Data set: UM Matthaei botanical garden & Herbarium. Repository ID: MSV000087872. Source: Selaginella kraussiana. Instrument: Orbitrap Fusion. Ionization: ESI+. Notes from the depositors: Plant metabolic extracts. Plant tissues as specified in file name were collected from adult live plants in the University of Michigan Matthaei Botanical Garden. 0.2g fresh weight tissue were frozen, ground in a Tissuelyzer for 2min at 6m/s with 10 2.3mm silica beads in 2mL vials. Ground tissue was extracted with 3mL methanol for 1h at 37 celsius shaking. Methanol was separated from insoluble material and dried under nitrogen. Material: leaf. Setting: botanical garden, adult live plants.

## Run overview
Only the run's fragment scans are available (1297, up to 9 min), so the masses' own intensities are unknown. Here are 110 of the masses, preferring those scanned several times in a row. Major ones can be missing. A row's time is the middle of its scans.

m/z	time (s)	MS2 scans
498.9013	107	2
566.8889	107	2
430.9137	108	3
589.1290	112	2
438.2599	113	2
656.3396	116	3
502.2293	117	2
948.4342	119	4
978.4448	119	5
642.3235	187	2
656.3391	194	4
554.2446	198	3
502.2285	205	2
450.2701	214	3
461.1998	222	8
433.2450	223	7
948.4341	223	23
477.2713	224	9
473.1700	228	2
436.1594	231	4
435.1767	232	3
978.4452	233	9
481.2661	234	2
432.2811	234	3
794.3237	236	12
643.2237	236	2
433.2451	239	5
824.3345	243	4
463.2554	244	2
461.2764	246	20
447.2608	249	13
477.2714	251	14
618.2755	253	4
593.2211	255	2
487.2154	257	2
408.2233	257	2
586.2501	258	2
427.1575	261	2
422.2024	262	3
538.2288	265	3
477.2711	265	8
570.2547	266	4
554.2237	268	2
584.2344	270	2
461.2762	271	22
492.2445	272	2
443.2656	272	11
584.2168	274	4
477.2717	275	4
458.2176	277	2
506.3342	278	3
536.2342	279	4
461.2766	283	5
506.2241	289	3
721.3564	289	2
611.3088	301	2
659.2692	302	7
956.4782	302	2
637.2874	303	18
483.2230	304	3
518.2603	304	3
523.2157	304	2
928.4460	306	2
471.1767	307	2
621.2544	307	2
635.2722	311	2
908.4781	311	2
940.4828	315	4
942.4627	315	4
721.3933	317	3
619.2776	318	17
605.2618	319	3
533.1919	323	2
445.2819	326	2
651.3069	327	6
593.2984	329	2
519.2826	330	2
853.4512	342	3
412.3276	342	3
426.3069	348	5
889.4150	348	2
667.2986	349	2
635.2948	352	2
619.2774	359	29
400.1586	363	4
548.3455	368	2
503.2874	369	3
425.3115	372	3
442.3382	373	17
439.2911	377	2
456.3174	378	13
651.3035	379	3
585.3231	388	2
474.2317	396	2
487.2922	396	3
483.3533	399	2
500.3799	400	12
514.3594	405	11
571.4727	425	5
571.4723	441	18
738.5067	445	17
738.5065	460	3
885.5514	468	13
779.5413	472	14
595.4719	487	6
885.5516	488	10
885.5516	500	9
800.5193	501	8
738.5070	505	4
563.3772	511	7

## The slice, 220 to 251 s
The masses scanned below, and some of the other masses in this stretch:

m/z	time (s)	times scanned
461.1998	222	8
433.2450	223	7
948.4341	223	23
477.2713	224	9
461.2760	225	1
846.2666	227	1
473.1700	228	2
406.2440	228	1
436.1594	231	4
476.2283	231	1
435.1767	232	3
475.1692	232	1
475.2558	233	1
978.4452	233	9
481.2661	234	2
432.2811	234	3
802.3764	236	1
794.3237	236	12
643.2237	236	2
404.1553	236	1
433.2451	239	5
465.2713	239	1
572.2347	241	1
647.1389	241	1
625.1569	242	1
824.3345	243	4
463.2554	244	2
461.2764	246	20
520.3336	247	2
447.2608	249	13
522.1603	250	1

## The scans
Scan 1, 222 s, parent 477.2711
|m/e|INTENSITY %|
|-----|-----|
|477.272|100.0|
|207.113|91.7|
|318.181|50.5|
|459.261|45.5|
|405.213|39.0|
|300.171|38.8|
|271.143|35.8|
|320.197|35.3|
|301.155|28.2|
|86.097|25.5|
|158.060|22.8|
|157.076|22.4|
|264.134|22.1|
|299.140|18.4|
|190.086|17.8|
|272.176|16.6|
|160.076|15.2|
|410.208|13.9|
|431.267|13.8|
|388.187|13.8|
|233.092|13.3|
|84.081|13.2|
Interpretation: C24H37N4O6+; most likely C24H36N4O6 as [M+H]+. No structure assigned. (p = 0.97).
Peak formulas, by exact mass: m/z 477.272 C24H37N4O6+ (precursor); m/z 459.261 C24H35N4O5+ (loss of H2O); m/z 431.267 C23H35N4O4+ (loss of CH2O2); m/z 410.208 C23H28N3O4+; m/z 405.213 C20H29N4O5+ (loss of C4H8O); m/z 388.187 C20H26N3O5+ (loss of C4H11NO); m/z 320.197 C17H26N3O3+; m/z 318.181 C17H24N3O3+; m/z 301.155 C17H21N2O3+; m/z 300.171 C17H22N3O2+; m/z 299.140 C17H19N2O3+; m/z 272.176 C16H22N3O+; m/z 271.143 C16H19N2O2+; m/z 264.134 C13H18N3O3+; m/z 233.092 C12H13N2O3+; m/z 207.113 C11H15N2O2+; m/z 190.086 C11H12NO2+; m/z 160.076 C10H10NO+; m/z 158.060 C10H8NO+; m/z 157.076 C10H9N2+; m/z 86.097 C5H12N+; m/z 84.081 C5H10N+

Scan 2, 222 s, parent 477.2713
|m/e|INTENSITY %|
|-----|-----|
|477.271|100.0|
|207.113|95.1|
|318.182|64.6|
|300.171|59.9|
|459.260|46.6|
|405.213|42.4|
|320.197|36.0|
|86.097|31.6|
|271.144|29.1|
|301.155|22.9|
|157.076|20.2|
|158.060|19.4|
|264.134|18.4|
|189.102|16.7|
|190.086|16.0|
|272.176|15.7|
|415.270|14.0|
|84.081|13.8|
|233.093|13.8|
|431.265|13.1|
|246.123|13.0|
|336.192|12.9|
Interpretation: C24H37N4O6+; most likely C24H36N4O6 as [M+H]+. No structure assigned. (p = 0.97).
Peak formulas, by exact mass: m/z 477.271 C24H37N4O6+ (precursor); m/z 459.260 C24H35N4O5+ (loss of H2O); m/z 431.265 C23H35N4O4+ (loss of CH2O2); m/z 415.270 C23H35N4O3+ (loss of CH2O3); m/z 405.213 C20H29N4O5+ (loss of C4H8O); m/z 336.192 C17H26N3O4+; m/z 320.197 C17H26N3O3+; m/z 318.182 C17H24N3O3+; m/z 301.155 C17H21N2O3+; m/z 300.171 C17H22N3O2+; m/z 272.176 C16H22N3O+; m/z 271.144 C16H19N2O2+; m/z 264.134 C13H18N3O3+; m/z 246.123 C13H16N3O2+; m/z 233.093 C12H13N2O3+; m/z 207.113 C11H15N2O2+; m/z 190.086 C11H12NO2+; m/z 189.102 C11H13N2O+; m/z 158.060 C10H8NO+; m/z 157.076 C10H9N2+; m/z 86.097 C5H12N+; m/z 84.081 C5H10N+

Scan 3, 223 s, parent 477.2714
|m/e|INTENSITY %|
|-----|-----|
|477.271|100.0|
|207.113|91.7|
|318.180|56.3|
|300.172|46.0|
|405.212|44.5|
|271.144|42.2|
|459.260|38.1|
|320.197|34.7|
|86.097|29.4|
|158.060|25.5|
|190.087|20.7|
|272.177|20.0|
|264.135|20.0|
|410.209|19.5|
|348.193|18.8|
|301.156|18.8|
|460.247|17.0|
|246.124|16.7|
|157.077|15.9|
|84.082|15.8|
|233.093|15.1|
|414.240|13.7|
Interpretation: C24H37N4O6+; most likely C24H36N4O6 as [M+H]+. No structure assigned. (p = 0.97).
Peak formulas, by exact mass: m/z 477.271 C24H37N4O6+ (precursor); m/z 460.247 C24H34N3O6+ (loss of NH3); m/z 459.260 C24H35N4O5+ (loss of H2O); m/z 414.240 C23H32N3O4+ (loss of CH5NO2); m/z 410.209 C23H28N3O4+; m/z 405.212 C20H29N4O5+ (loss of C4H8O); m/z 348.193 C18H26N3O4+; m/z 320.197 C17H26N3O3+; m/z 318.180 C17H24N3O3+; m/z 301.156 C17H21N2O3+; m/z 300.172 C17H22N3O2+; m/z 272.177 C16H22N3O+; m/z 271.144 C16H19N2O2+; m/z 264.135 C13H18N3O3+; m/z 246.124 C13H16N3O2+; m/z 233.093 C12H13N2O3+; m/z 207.113 C11H15N2O2+; m/z 190.087 C11H12NO2+; m/z 158.060 C10H8NO+; m/z 157.077 C10H9N2+; m/z 86.097 C5H12N+; m/z 84.082 C5H10N+

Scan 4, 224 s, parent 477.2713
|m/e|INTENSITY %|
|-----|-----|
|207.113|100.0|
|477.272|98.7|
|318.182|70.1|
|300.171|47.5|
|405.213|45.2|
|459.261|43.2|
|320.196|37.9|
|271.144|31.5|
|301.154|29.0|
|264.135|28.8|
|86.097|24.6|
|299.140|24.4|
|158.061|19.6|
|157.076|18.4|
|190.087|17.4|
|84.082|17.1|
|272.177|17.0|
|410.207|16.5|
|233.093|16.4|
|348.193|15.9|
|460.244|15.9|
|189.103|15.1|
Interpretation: C24H37N4O6+; most likely C24H36N4O6 as [M+H]+. No structure assigned. (p = 0.97).
Peak formulas, by exact mass: m/z 477.272 C24H37N4O6+ (precursor); m/z 460.244 C24H34N3O6+ (loss of NH3); m/z 459.261 C24H35N4O5+ (loss of H2O); m/z 410.207 C23H28N3O4+; m/z 405.213 C20H29N4O5+ (loss of C4H8O); m/z 348.193 C18H26N3O4+; m/z 320.196 C17H26N3O3+; m/z 318.182 C17H24N3O3+; m/z 301.154 C17H21N2O3+; m/z 300.171 C17H22N3O2+; m/z 299.140 C17H19N2O3+; m/z 272.177 C16H22N3O+; m/z 271.144 C16H19N2O2+; m/z 264.135 C13H18N3O3+; m/z 233.093 C12H13N2O3+; m/z 207.113 C11H15N2O2+; m/z 190.087 C11H12NO2+; m/z 189.103 C11H13N2O+; m/z 158.061 C10H8NO+; m/z 157.076 C10H9N2+; m/z 86.097 C5H12N+; m/z 84.082 C5H10N+

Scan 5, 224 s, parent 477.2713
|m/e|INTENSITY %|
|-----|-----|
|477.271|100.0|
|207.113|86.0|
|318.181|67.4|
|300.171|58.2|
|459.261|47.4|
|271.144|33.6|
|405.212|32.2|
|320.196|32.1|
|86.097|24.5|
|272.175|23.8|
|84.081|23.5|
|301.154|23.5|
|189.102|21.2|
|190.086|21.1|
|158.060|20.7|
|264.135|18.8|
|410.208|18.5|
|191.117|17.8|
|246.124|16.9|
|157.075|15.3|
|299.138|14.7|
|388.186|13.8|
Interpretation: C24H37N4O6+; most likely C24H36N4O6 as [M+H]+. No structure assigned. (p = 0.97).
Peak formulas, by exact mass: m/z 477.271 C24H37N4O6+ (precursor); m/z 459.261 C24H35N4O5+ (loss of H2O); m/z 410.208 C23H28N3O4+; m/z 405.212 C20H29N4O5+ (loss of C4H8O); m/z 388.186 C20H26N3O5+ (loss of C4H11NO); m/z 320.196 C17H26N3O3+; m/z 318.181 C17H24N3O3+; m/z 301.154 C17H21N2O3+; m/z 300.171 C17H22N3O2+; m/z 299.138 C17H19N2O3+; m/z 272.175 C16H22N3O+; m/z 271.144 C16H19N2O2+; m/z 264.135 C13H18N3O3+; m/z 246.124 C13H16N3O2+; m/z 207.113 C11H15N2O2+; m/z 190.086 C11H12NO2+; m/z 189.102 C11H13N2O+; m/z 158.060 C10H8NO+; m/z 157.075 C10H9N2+; m/z 86.097 C5H12N+; m/z 84.081 C5H10N+

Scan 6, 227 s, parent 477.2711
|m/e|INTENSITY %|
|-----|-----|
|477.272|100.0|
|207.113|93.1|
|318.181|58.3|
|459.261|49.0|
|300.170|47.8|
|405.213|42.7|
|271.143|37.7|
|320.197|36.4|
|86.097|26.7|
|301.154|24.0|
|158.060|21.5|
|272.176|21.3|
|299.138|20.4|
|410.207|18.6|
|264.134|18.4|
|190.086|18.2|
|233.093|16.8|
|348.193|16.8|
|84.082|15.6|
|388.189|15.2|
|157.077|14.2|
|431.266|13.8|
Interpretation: C24H37N4O6+; most likely C24H36N4O6 as [M+H]+. No structure assigned. (p = 0.97).
Peak formulas, by exact mass: m/z 477.272 C24H37N4O6+ (precursor); m/z 459.261 C24H35N4O5+ (loss of H2O); m/z 431.266 C23H35N4O4+ (loss of CH2O2); m/z 410.207 C23H28N3O4+; m/z 405.213 C20H29N4O5+ (loss of C4H8O); m/z 348.193 C18H26N3O4+; m/z 320.197 C17H26N3O3+; m/z 318.181 C17H24N3O3+; m/z 301.154 C17H21N2O3+; m/z 300.170 C17H22N3O2+; m/z 299.138 C17H19N2O3+; m/z 272.176 C16H22N3O+; m/z 271.143 C16H19N2O2+; m/z 264.134 C13H18N3O3+; m/z 233.093 C12H13N2O3+; m/z 207.113 C11H15N2O2+; m/z 190.086 C11H12NO2+; m/z 158.060 C10H8NO+; m/z 157.077 C10H9N2+; m/z 86.097 C5H12N+; m/z 84.082 C5H10N+

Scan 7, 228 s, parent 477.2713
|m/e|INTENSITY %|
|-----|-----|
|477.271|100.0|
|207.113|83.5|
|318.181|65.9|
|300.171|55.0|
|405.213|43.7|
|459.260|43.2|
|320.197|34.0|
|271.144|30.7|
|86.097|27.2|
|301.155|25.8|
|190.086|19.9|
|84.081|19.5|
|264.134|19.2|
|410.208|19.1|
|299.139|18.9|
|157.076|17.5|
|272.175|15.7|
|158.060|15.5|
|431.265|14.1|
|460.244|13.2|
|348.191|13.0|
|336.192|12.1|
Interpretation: C24H37N4O6+; most likely C24H36N4O6 as [M+H]+. No structure assigned. (p = 0.97).
Peak formulas, by exact mass: m/z 477.271 C24H37N4O6+ (precursor); m/z 460.244 C24H34N3O6+ (loss of NH3); m/z 459.260 C24H35N4O5+ (loss of H2O); m/z 431.265 C23H35N4O4+ (loss of CH2O2); m/z 410.208 C23H28N3O4+; m/z 405.213 C20H29N4O5+ (loss of C4H8O); m/z 348.191 C18H26N3O4+; m/z 336.192 C17H26N3O4+; m/z 320.197 C17H26N3O3+; m/z 318.181 C17H24N3O3+; m/z 301.155 C17H21N2O3+; m/z 300.171 C17H22N3O2+; m/z 299.139 C17H19N2O3+; m/z 272.175 C16H22N3O+; m/z 271.144 C16H19N2O2+; m/z 264.134 C13H18N3O3+; m/z 207.113 C11H15N2O2+; m/z 190.086 C11H12NO2+; m/z 158.060 C10H8NO+; m/z 157.076 C10H9N2+; m/z 86.097 C5H12N+; m/z 84.081 C5H10N+

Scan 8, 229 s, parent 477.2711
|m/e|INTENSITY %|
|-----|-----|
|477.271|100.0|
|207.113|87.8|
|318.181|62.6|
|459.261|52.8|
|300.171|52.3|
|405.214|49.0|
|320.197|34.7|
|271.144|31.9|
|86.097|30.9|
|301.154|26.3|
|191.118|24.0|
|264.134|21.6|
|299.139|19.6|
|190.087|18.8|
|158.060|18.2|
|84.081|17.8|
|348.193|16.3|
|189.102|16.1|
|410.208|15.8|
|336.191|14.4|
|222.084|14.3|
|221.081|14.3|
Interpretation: C24H37N4O6+; most likely C24H36N4O6 as [M+H]+. No structure assigned. (p = 0.97).
Peak formulas, by exact mass: m/z 477.271 C24H37N4O6+ (precursor); m/z 459.261 C24H35N4O5+ (loss of H2O); m/z 410.208 C23H28N3O4+; m/z 405.214 C20H29N4O5+ (loss of C4H8O); m/z 348.193 C18H26N3O4+; m/z 336.191 C17H26N3O4+; m/z 320.197 C17H26N3O3+; m/z 318.181 C17H24N3O3+; m/z 301.154 C17H21N2O3+; m/z 300.171 C17H22N3O2+; m/z 299.139 C17H19N2O3+; m/z 271.144 C16H19N2O2+; m/z 264.134 C13H18N3O3+; m/z 221.081 C12H13O4+; m/z 207.113 C11H15N2O2+; m/z 191.118 C11H15N2O+; m/z 190.087 C11H12NO2+; m/z 189.102 C11H13N2O+; m/z 158.060 C10H8NO+; m/z 86.097 C5H12N+; m/z 84.081 C5H10N+

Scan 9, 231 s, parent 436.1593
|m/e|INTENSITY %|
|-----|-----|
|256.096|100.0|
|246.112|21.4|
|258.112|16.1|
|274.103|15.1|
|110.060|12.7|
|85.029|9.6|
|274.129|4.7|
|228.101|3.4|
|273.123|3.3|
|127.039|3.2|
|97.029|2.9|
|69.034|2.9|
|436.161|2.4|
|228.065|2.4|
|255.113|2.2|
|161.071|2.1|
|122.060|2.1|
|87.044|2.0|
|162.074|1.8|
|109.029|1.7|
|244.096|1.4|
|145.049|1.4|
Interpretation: C21H26NO9+; most likely C21H25NO9 as [M+H]+. No structure assigned. A better scan would help confirm this. (p = 0.77).
Peak formulas, by exact mass: m/z 436.161 C21H26NO9+ (precursor); m/z 274.129 C12H20NO6+; m/z 258.112 C15H16NO3+; m/z 256.096 C15H14NO3+; m/z 246.112 C14H16NO3+; m/z 110.060 C6H8NO+; m/z 85.029 C4H5O2+

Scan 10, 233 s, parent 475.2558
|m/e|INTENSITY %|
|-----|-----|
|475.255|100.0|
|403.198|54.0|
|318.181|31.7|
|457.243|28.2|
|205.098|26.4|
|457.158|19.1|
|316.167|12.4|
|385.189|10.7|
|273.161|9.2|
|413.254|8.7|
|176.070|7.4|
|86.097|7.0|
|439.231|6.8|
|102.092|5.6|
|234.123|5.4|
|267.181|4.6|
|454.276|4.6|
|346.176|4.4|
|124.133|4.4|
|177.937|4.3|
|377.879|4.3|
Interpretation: Ion formula probably C24H35N4O6+. (p = 0.81).
Peak formulas, by exact mass: m/z 475.255 C24H35N4O6+ (precursor); m/z 457.243 C24H33N4O5+ (loss of H2O); m/z 413.254 C23H33N4O3+ (loss of CH2O3); m/z 403.198 C20H27N4O5+ (loss of C4H8O); m/z 346.176 C18H24N3O4+; m/z 318.181 C17H24N3O3+; m/z 316.167 C17H22N3O3+; m/z 273.161 C16H21N2O2+; m/z 234.123 C12H16N3O2+; m/z 205.098 C11H13N2O2+; m/z 176.070 C10H10NO2+; m/z 102.092 C5H12NO+; m/z 86.097 C5H12N+

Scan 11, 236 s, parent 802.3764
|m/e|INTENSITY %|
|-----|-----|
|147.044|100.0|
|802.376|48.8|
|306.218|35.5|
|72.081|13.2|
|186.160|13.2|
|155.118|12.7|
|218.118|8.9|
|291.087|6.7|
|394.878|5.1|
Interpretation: Low-mass fragments fit 155.118 C8H15N2O+, 72.081 C4H10N+.

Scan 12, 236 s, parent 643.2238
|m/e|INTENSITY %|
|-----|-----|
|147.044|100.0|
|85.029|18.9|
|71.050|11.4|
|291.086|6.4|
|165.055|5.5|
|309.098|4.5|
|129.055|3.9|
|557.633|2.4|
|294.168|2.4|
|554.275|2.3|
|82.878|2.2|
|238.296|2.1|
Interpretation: Formula C29H38O16 ([M+H]+), rings plus double bonds: 11. No structure assigned.
Peak formulas, by exact mass: m/z 309.098 C15H17O7+; m/z 291.086 C15H15O6+; m/z 165.055 C9H9O3+; m/z 147.044 C9H7O2+; m/z 85.029 C4H5O2+; m/z 71.050 C4H7O+

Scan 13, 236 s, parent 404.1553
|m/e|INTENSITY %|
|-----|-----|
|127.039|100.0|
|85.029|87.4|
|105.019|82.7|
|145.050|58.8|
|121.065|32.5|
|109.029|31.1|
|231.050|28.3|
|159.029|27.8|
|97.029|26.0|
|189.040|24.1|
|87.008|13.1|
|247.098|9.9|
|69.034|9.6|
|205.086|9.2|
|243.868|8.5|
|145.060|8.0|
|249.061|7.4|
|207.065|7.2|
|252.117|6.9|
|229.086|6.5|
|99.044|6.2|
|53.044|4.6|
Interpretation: C17H26NO10+; most likely C17H22O10 as [M+NH4]+. No structure assigned. (p = 0.98).
Candidates for C17H22O10 [M+NH4]+, with the chance of each: O=C(O)CC(=O)OCC1OC(OCCc2ccc(O)cc2)C(O)C(O)C1O, p=0.15; O=C(O)CC(=O)OCC1OC(Oc2ccc(CCO)cc2)C(O)C(O)C1O (in silico), p=0.05; none of these, p=0.80
Peak formulas, by exact mass: m/z 249.061 C9H13O8+; m/z 247.098 C14H15O4+; m/z 231.050 C9H11O7+; m/z 229.086 C14H13O3+; m/z 207.065 C11H11O4+; m/z 205.086 C12H13O3+; m/z 189.040 C7H9O6+; m/z 159.029 C6H7O5+; m/z 145.050 C6H9O4+; m/z 127.039 C6H7O3+; m/z 121.065 C8H9O+; m/z 109.029 C6H5O2+; m/z 105.019 C3H5O4+; m/z 99.044 C5H7O2+; m/z 97.029 C5H5O2+; m/z 87.008 C3H3O3+; m/z 85.029 C4H5O2+; m/z 69.034 C4H5O+

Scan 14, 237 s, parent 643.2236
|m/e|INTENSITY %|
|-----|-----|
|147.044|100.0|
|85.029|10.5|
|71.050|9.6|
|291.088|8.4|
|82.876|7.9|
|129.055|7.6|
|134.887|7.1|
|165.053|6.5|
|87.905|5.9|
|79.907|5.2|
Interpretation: Low-mass fragments fit 129.055 C6H9O3+, 85.029 C4H5O2+, 71.050 C4H7O+.

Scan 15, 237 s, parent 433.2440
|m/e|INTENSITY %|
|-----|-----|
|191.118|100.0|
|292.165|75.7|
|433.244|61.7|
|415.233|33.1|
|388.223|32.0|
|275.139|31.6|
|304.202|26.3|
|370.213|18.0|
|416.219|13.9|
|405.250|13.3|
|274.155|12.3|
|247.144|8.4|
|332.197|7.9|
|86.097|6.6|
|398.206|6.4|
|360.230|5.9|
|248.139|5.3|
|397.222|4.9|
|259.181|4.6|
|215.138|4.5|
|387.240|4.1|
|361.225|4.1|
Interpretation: C22H33N4O5+; most likely C22H32N4O5 as [M+H]+. No structure assigned. (p = 0.95). Likely class: Polypeptides.
Candidates for C22H32N4O5 [M+H]+, with the chance of each: CCC(C)C1NC(=O)C(N)Cc2cc(ccc2OC)C=CNC(=O)C(C(C)O)NC1=O (in silico), p=0.12; none of these, p=0.88
Peak formulas, by exact mass: m/z 433.244 C22H33N4O5+ (precursor); m/z 416.219 C22H30N3O5+ (loss of NH3); m/z 415.233 C22H31N4O4+ (loss of H2O); m/z 405.250 C21H33N4O4+ (loss of CO); m/z 398.206 C22H28N3O4+ (loss of H2O + NH3); m/z 397.222 C22H29N4O3+ (loss of 2 H2O); m/z 388.223 C21H30N3O4+ (loss of CH3NO); m/z 387.240 C21H31N4O3+ (loss of CH2O2); m/z 370.213 C21H28N3O3+ (loss of CH5NO2); m/z 361.225 C19H29N4O3+ (loss of C3H4O2); m/z 332.197 C18H26N3O3+; m/z 304.202 C17H26N3O2+; m/z 292.165 C15H22N3O3+; m/z 275.139 C15H19N2O3+; m/z 274.155 C15H20N3O2+; m/z 259.181 C16H23N2O+; m/z 248.139 C13H18N3O2+; m/z 247.144 C14H19N2O2+; m/z 191.118 C11H15N2O+; m/z 86.097 C5H12N+

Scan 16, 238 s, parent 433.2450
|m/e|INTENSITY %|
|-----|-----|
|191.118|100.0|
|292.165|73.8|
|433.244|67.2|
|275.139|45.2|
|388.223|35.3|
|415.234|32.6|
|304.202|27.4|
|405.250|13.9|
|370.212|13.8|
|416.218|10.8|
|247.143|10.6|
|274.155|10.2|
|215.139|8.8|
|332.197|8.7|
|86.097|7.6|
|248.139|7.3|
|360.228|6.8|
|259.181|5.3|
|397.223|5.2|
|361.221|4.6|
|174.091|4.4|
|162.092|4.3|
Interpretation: C22H33N4O5+; most likely C22H32N4O5 as [M+H]+. No structure assigned. (p = 0.95). Likely class: Polypeptides.
Candidates for C22H32N4O5 [M+H]+, with the chance of each: CCC(C)C1NC(=O)C(N)Cc2cc(ccc2OC)C=CNC(=O)C(C(C)O)NC1=O (in silico), p=0.12; none of these, p=0.88
Peak formulas, by exact mass: m/z 433.244 C22H33N4O5+ (precursor); m/z 416.218 C22H30N3O5+ (loss of NH3); m/z 415.234 C22H31N4O4+ (loss of H2O); m/z 405.250 C21H33N4O4+ (loss of CO); m/z 397.223 C22H29N4O3+ (loss of 2 H2O); m/z 388.223 C21H30N3O4+ (loss of CH3NO); m/z 370.212 C21H28N3O3+ (loss of CH5NO2); m/z 360.228 C20H30N3O3+ (loss of C2H3NO2); m/z 332.197 C18H26N3O3+; m/z 304.202 C17H26N3O2+; m/z 292.165 C15H22N3O3+; m/z 275.139 C15H19N2O3+; m/z 274.155 C15H20N3O2+; m/z 259.181 C16H23N2O+; m/z 248.139 C13H18N3O2+; m/z 247.143 C14H19N2O2+; m/z 215.139 C10H19N2O3+; m/z 191.118 C11H15N2O+; m/z 174.091 C11H12NO+; m/z 162.092 C10H12NO+; m/z 86.097 C5H12N+

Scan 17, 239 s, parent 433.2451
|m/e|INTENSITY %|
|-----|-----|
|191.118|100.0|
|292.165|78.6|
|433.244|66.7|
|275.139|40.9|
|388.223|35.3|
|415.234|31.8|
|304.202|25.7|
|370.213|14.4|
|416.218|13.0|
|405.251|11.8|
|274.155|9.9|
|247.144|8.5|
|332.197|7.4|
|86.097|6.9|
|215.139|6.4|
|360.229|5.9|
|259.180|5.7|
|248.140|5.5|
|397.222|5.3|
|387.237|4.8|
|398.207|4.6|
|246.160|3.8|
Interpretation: C22H33N4O5+; most likely C22H32N4O5 as [M+H]+. No structure assigned. (p = 0.96). Likely class: Polypeptides.
Candidates for C22H32N4O5 [M+H]+, with the chance of each: CCC(C)C1NC(=O)C(N)Cc2cc(ccc2OC)C=CNC(=O)C(C(C)O)NC1=O (in silico), p=0.12; none of these, p=0.88
Peak formulas, by exact mass: m/z 433.244 C22H33N4O5+ (precursor); m/z 416.218 C22H30N3O5+ (loss of NH3); m/z 415.234 C22H31N4O4+ (loss of H2O); m/z 405.251 C21H33N4O4+ (loss of CO); m/z 398.207 C22H28N3O4+ (loss of H2O + NH3); m/z 397.222 C22H29N4O3+ (loss of 2 H2O); m/z 388.223 C21H30N3O4+ (loss of CH3NO); m/z 370.213 C21H28N3O3+ (loss of CH5NO2); m/z 360.229 C20H30N3O3+ (loss of C2H3NO2); m/z 332.197 C18H26N3O3+; m/z 304.202 C17H26N3O2+; m/z 292.165 C15H22N3O3+; m/z 275.139 C15H19N2O3+; m/z 274.155 C15H20N3O2+; m/z 259.180 C16H23N2O+; m/z 248.140 C13H18N3O2+; m/z 247.144 C14H19N2O2+; m/z 215.139 C10H19N2O3+; m/z 191.118 C11H15N2O+; m/z 86.097 C5H12N+

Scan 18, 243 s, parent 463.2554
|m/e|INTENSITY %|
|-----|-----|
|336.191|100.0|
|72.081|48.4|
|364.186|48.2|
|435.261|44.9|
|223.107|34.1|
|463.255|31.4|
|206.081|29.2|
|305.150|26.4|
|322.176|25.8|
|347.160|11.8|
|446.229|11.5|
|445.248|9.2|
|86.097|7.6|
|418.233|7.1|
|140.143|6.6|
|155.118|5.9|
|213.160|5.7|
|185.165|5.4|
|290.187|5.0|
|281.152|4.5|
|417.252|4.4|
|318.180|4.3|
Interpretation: C23H35N4O6+; most likely C23H34N4O6 as [M+H]+. No structure assigned. (p = 1.00). Likely class: Carboxylic acids and derivatives.
Peak formulas, by exact mass: m/z 463.255 C23H35N4O6+ (precursor); m/z 446.229 C23H32N3O6+ (loss of NH3); m/z 435.261 C22H35N4O5+ (loss of CO); m/z 418.233 C22H32N3O5+ (loss of CH3NO); m/z 417.252 C22H33N4O4+ (loss of CH2O2); m/z 364.186 C18H26N3O5+ (loss of C5H9NO); m/z 347.160 C18H23N2O5+; m/z 336.191 C17H26N3O4+; m/z 322.176 C16H24N3O4+; m/z 318.180 C17H24N3O3+; m/z 305.150 C16H21N2O4+; m/z 290.187 C16H24N3O2+; m/z 223.107 C11H15N2O3+; m/z 213.160 C11H21N2O2+; m/z 206.081 C11H12NO3+; m/z 185.165 C10H21N2O+; m/z 155.118 C8H15N2O+; m/z 140.143 C9H18N+; m/z 86.097 C5H12N+; m/z 72.081 C4H10N+

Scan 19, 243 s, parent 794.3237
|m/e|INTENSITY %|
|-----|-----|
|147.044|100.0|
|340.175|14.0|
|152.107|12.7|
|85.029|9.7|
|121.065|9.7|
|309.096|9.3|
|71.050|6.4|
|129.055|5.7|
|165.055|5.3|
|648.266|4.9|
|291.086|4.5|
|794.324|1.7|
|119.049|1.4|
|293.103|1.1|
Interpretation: C38H52NO17+; most likely C38H51NO17 as [M+H]+. No structure assigned. (p = 0.77). Likely class: Organooxygen compounds.
Peak formulas, by exact mass: m/z 794.324 C38H52NO17+ (precursor); m/z 648.266 C32H42NO13+; m/z 340.175 C17H26NO6+; m/z 309.096 C15H17O7+; m/z 291.086 C15H15O6+; m/z 165.055 C9H9O3+; m/z 152.107 C9H14NO+; m/z 147.044 C9H7O2+; m/z 129.055 C6H9O3+; m/z 121.065 C8H9O+; m/z 85.029 C4H5O2+; m/z 71.050 C4H7O+

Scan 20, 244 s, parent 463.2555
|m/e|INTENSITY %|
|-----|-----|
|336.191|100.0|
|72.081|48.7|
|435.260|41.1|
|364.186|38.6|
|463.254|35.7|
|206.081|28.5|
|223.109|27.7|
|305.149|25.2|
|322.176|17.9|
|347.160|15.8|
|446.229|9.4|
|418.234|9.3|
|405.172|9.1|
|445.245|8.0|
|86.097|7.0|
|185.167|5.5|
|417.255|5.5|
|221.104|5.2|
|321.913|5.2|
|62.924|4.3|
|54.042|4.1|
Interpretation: C23H35N4O6+; most likely C23H34N4O6 as [M+H]+. No structure assigned. (p = 0.99). Likely class: Carboxylic acids and derivatives.
Peak formulas, by exact mass: m/z 463.254 C23H35N4O6+ (precursor); m/z 446.229 C23H32N3O6+ (loss of NH3); m/z 445.245 C23H33N4O5+ (loss of H2O); m/z 435.260 C22H35N4O5+ (loss of CO); m/z 418.234 C22H32N3O5+ (loss of CH3NO); m/z 364.186 C18H26N3O5+ (loss of C5H9NO); m/z 347.160 C18H23N2O5+; m/z 336.191 C17H26N3O4+; m/z 322.176 C16H24N3O4+; m/z 305.149 C16H21N2O4+; m/z 223.109 C11H15N2O3+; m/z 221.104 C10H13N4O2+; m/z 206.081 C11H12NO3+; m/z 86.097 C5H12N+; m/z 72.081 C4H10N+

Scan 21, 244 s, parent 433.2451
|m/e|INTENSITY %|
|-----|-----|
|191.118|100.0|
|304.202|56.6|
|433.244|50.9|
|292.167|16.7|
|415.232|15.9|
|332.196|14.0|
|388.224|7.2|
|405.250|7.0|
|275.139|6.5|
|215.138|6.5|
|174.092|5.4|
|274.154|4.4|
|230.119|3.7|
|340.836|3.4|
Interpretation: C22H33N4O5+; most likely C22H32N4O5 as [M+H]+. No structure assigned. (p = 0.94). Likely class: Polypeptides.
Candidates for C22H32N4O5 [M+H]+, with the chance of each: CCC(C)C1NC(=O)C(N)Cc2cc(ccc2OC)C=CNC(=O)C(C(C)O)NC1=O (in silico), p=0.12; none of these, p=0.88
Peak formulas, by exact mass: m/z 433.244 C22H33N4O5+ (precursor); m/z 415.232 C22H31N4O4+ (loss of H2O); m/z 405.250 C21H33N4O4+ (loss of CO); m/z 388.224 C21H30N3O4+ (loss of CH3NO); m/z 332.196 C18H26N3O3+; m/z 304.202 C17H26N3O2+; m/z 292.167 C15H22N3O3+; m/z 275.139 C15H19N2O3+; m/z 274.154 C15H20N3O2+; m/z 215.138 C10H19N2O3+; m/z 191.118 C11H15N2O+; m/z 174.092 C11H12NO+

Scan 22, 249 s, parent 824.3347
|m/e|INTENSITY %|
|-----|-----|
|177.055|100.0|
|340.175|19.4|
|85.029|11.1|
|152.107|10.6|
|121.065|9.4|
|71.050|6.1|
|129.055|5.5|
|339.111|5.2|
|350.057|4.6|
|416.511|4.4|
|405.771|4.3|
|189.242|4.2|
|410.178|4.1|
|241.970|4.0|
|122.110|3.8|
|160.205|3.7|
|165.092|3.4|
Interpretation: The ion is C39H54NO18+. (p = 0.94).
Peak formulas, by exact mass: m/z 410.178 C27H24NO3+; m/z 350.057 C8H16NO14+; m/z 340.175 C17H26NO6+; m/z 177.055 C10H9O3+; m/z 152.107 C9H14NO+; m/z 129.055 C6H9O3+; m/z 121.065 C8H9O+; m/z 85.029 C4H5O2+; m/z 71.050 C4H7O+

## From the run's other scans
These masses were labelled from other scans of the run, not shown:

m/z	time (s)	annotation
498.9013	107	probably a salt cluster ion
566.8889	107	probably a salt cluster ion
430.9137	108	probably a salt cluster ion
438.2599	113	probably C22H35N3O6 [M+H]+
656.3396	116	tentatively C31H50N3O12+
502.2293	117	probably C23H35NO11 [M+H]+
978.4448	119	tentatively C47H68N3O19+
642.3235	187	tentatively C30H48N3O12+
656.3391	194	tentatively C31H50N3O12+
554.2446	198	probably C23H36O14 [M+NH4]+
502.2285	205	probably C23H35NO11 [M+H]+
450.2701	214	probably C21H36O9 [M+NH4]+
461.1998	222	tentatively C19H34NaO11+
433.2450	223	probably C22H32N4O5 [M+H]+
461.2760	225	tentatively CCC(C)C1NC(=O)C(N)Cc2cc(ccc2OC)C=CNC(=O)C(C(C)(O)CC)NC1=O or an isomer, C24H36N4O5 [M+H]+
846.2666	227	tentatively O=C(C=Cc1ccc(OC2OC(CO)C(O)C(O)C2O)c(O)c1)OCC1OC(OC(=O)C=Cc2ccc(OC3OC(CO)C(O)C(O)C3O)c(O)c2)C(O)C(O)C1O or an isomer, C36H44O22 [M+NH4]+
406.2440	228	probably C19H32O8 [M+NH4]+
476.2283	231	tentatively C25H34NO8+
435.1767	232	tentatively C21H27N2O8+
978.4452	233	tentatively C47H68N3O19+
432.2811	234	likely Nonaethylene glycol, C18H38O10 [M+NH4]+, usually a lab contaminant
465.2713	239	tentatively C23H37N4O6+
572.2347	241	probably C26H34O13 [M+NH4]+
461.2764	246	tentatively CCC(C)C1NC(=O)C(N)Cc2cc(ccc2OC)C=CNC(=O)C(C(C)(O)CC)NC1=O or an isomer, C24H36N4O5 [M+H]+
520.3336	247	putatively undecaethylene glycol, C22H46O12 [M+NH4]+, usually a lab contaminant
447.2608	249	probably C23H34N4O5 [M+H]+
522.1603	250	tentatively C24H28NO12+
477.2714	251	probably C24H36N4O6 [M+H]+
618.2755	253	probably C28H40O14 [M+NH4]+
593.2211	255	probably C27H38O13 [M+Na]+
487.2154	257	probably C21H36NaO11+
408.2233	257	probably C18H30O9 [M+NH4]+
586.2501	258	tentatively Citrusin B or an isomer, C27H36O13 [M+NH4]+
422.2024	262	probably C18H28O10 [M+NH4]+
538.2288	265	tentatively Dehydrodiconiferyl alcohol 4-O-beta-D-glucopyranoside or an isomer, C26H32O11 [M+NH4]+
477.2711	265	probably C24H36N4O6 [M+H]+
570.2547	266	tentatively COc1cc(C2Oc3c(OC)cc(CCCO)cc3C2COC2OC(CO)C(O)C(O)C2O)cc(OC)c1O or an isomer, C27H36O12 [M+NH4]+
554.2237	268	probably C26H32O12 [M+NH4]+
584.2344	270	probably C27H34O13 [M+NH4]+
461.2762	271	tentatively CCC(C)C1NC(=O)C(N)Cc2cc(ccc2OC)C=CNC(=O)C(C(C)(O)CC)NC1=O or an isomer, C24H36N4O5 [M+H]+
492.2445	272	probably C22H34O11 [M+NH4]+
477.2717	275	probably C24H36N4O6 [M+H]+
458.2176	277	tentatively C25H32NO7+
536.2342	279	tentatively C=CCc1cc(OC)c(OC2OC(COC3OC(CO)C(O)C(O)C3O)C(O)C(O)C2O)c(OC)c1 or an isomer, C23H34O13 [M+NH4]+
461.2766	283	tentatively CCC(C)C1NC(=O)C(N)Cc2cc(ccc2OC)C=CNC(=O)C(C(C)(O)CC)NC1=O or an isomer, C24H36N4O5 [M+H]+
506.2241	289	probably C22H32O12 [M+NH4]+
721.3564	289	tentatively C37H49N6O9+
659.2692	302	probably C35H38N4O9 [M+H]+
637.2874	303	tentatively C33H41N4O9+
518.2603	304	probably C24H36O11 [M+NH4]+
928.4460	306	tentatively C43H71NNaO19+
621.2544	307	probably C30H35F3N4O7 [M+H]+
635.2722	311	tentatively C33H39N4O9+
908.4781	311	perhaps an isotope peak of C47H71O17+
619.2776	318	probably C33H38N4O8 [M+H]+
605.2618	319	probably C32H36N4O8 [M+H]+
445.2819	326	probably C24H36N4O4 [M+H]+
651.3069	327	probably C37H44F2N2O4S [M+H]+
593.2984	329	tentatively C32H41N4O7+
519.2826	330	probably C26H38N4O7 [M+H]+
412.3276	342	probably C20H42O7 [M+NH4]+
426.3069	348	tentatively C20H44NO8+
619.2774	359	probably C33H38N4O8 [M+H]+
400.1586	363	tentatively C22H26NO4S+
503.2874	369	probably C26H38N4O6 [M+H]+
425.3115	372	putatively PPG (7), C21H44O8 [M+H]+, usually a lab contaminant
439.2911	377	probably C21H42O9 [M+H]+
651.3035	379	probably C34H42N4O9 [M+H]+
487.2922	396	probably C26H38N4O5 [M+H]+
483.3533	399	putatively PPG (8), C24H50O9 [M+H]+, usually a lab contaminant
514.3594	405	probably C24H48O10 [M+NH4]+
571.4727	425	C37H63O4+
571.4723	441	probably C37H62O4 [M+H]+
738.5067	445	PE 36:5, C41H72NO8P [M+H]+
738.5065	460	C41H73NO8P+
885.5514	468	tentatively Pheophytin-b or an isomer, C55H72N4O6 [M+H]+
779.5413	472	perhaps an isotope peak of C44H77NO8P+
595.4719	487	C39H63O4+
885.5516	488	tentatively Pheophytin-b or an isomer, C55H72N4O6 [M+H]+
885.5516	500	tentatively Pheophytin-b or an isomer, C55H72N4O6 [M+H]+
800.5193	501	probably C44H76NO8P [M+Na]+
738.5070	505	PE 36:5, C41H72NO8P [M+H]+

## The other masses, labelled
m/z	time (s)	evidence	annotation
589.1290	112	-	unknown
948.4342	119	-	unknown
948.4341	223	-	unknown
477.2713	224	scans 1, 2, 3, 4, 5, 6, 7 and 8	probably C24H36N4O6 [M+H]+
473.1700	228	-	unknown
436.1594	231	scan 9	probably C21H25NO9 [M+H]+
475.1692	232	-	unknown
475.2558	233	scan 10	tentatively C24H35N4O6+
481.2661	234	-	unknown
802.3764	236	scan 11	unknown
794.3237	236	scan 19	probably C38H51NO17 [M+H]+
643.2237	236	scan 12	probably C29H38O16 [M+H]+
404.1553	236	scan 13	probably C17H22O10 [M+NH4]+
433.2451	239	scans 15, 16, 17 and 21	probably C22H32N4O5 [M+H]+
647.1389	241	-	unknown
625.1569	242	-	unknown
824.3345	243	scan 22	C39H54NO18+
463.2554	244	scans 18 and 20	probably C23H34N4O6 [M+H]+
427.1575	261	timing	probably [M+Na]+ of the molecule that gives 422.2024 (C18H28O10)
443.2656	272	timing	probably [M+H-H2O]+ of the molecule that gives 461.2762 (C24H36N4O5)
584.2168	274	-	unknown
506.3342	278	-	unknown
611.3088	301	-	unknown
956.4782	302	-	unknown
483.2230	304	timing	probably [M+H-H2O]+ of the molecule that gives 518.2603 (C24H36O11)
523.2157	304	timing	probably [M+Na]+ of the molecule that gives 518.2603 (C24H36O11)
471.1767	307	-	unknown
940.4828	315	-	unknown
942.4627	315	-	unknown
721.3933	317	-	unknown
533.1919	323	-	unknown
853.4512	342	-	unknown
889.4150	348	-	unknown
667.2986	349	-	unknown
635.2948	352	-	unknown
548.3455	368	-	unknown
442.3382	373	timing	probably [M+NH4]+ of the molecule that gives 425.3115 (putatively PPG (7)), usually a lab contaminant
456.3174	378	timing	probably [M+NH4]+ of the molecule that gives 439.2911 (C21H42O9)
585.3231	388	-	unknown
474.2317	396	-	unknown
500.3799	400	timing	probably [M+NH4]+ of the molecule that gives 483.3533 (putatively PPG (8)), usually a lab contaminant
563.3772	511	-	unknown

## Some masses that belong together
- At 262 s, 2 masses probably come from one molecule, C18H28O10: 422.2024 [M+NH4]+ and 427.1575 [M+Na]+.
- At 271 s, 2 masses probably come from one molecule, tentatively CCC(C)C1NC(=O)C(N)Cc2cc(ccc2OC)C=CNC(=O)C(C(C)(O)CC)NC1=O or an isomer (C24H36N4O5): 461.2762 [M+H]+ and 443.2656 [M+H-H2O]+.
- At 304 s, 3 masses probably come from one molecule, C24H36O11: 518.2603 [M+NH4]+, 523.2157 [M+Na]+ and 483.2230 [M+H-H2O]+.
- At 372 s, 2 masses probably come from one molecule, putatively PPG (7) (C21H44O8), usually a lab contaminant: 425.3115 [M+H]+ and 442.3382 [M+NH4]+.
- At 377 s, 2 masses probably come from one molecule, C21H42O9: 439.2911 [M+H]+ and 456.3174 [M+NH4]+.
- At 399 s, 2 masses probably come from one molecule, putatively PPG (8) (C24H50O9), usually a lab contaminant: 483.3533 [M+H]+ and 500.3799 [M+NH4]+.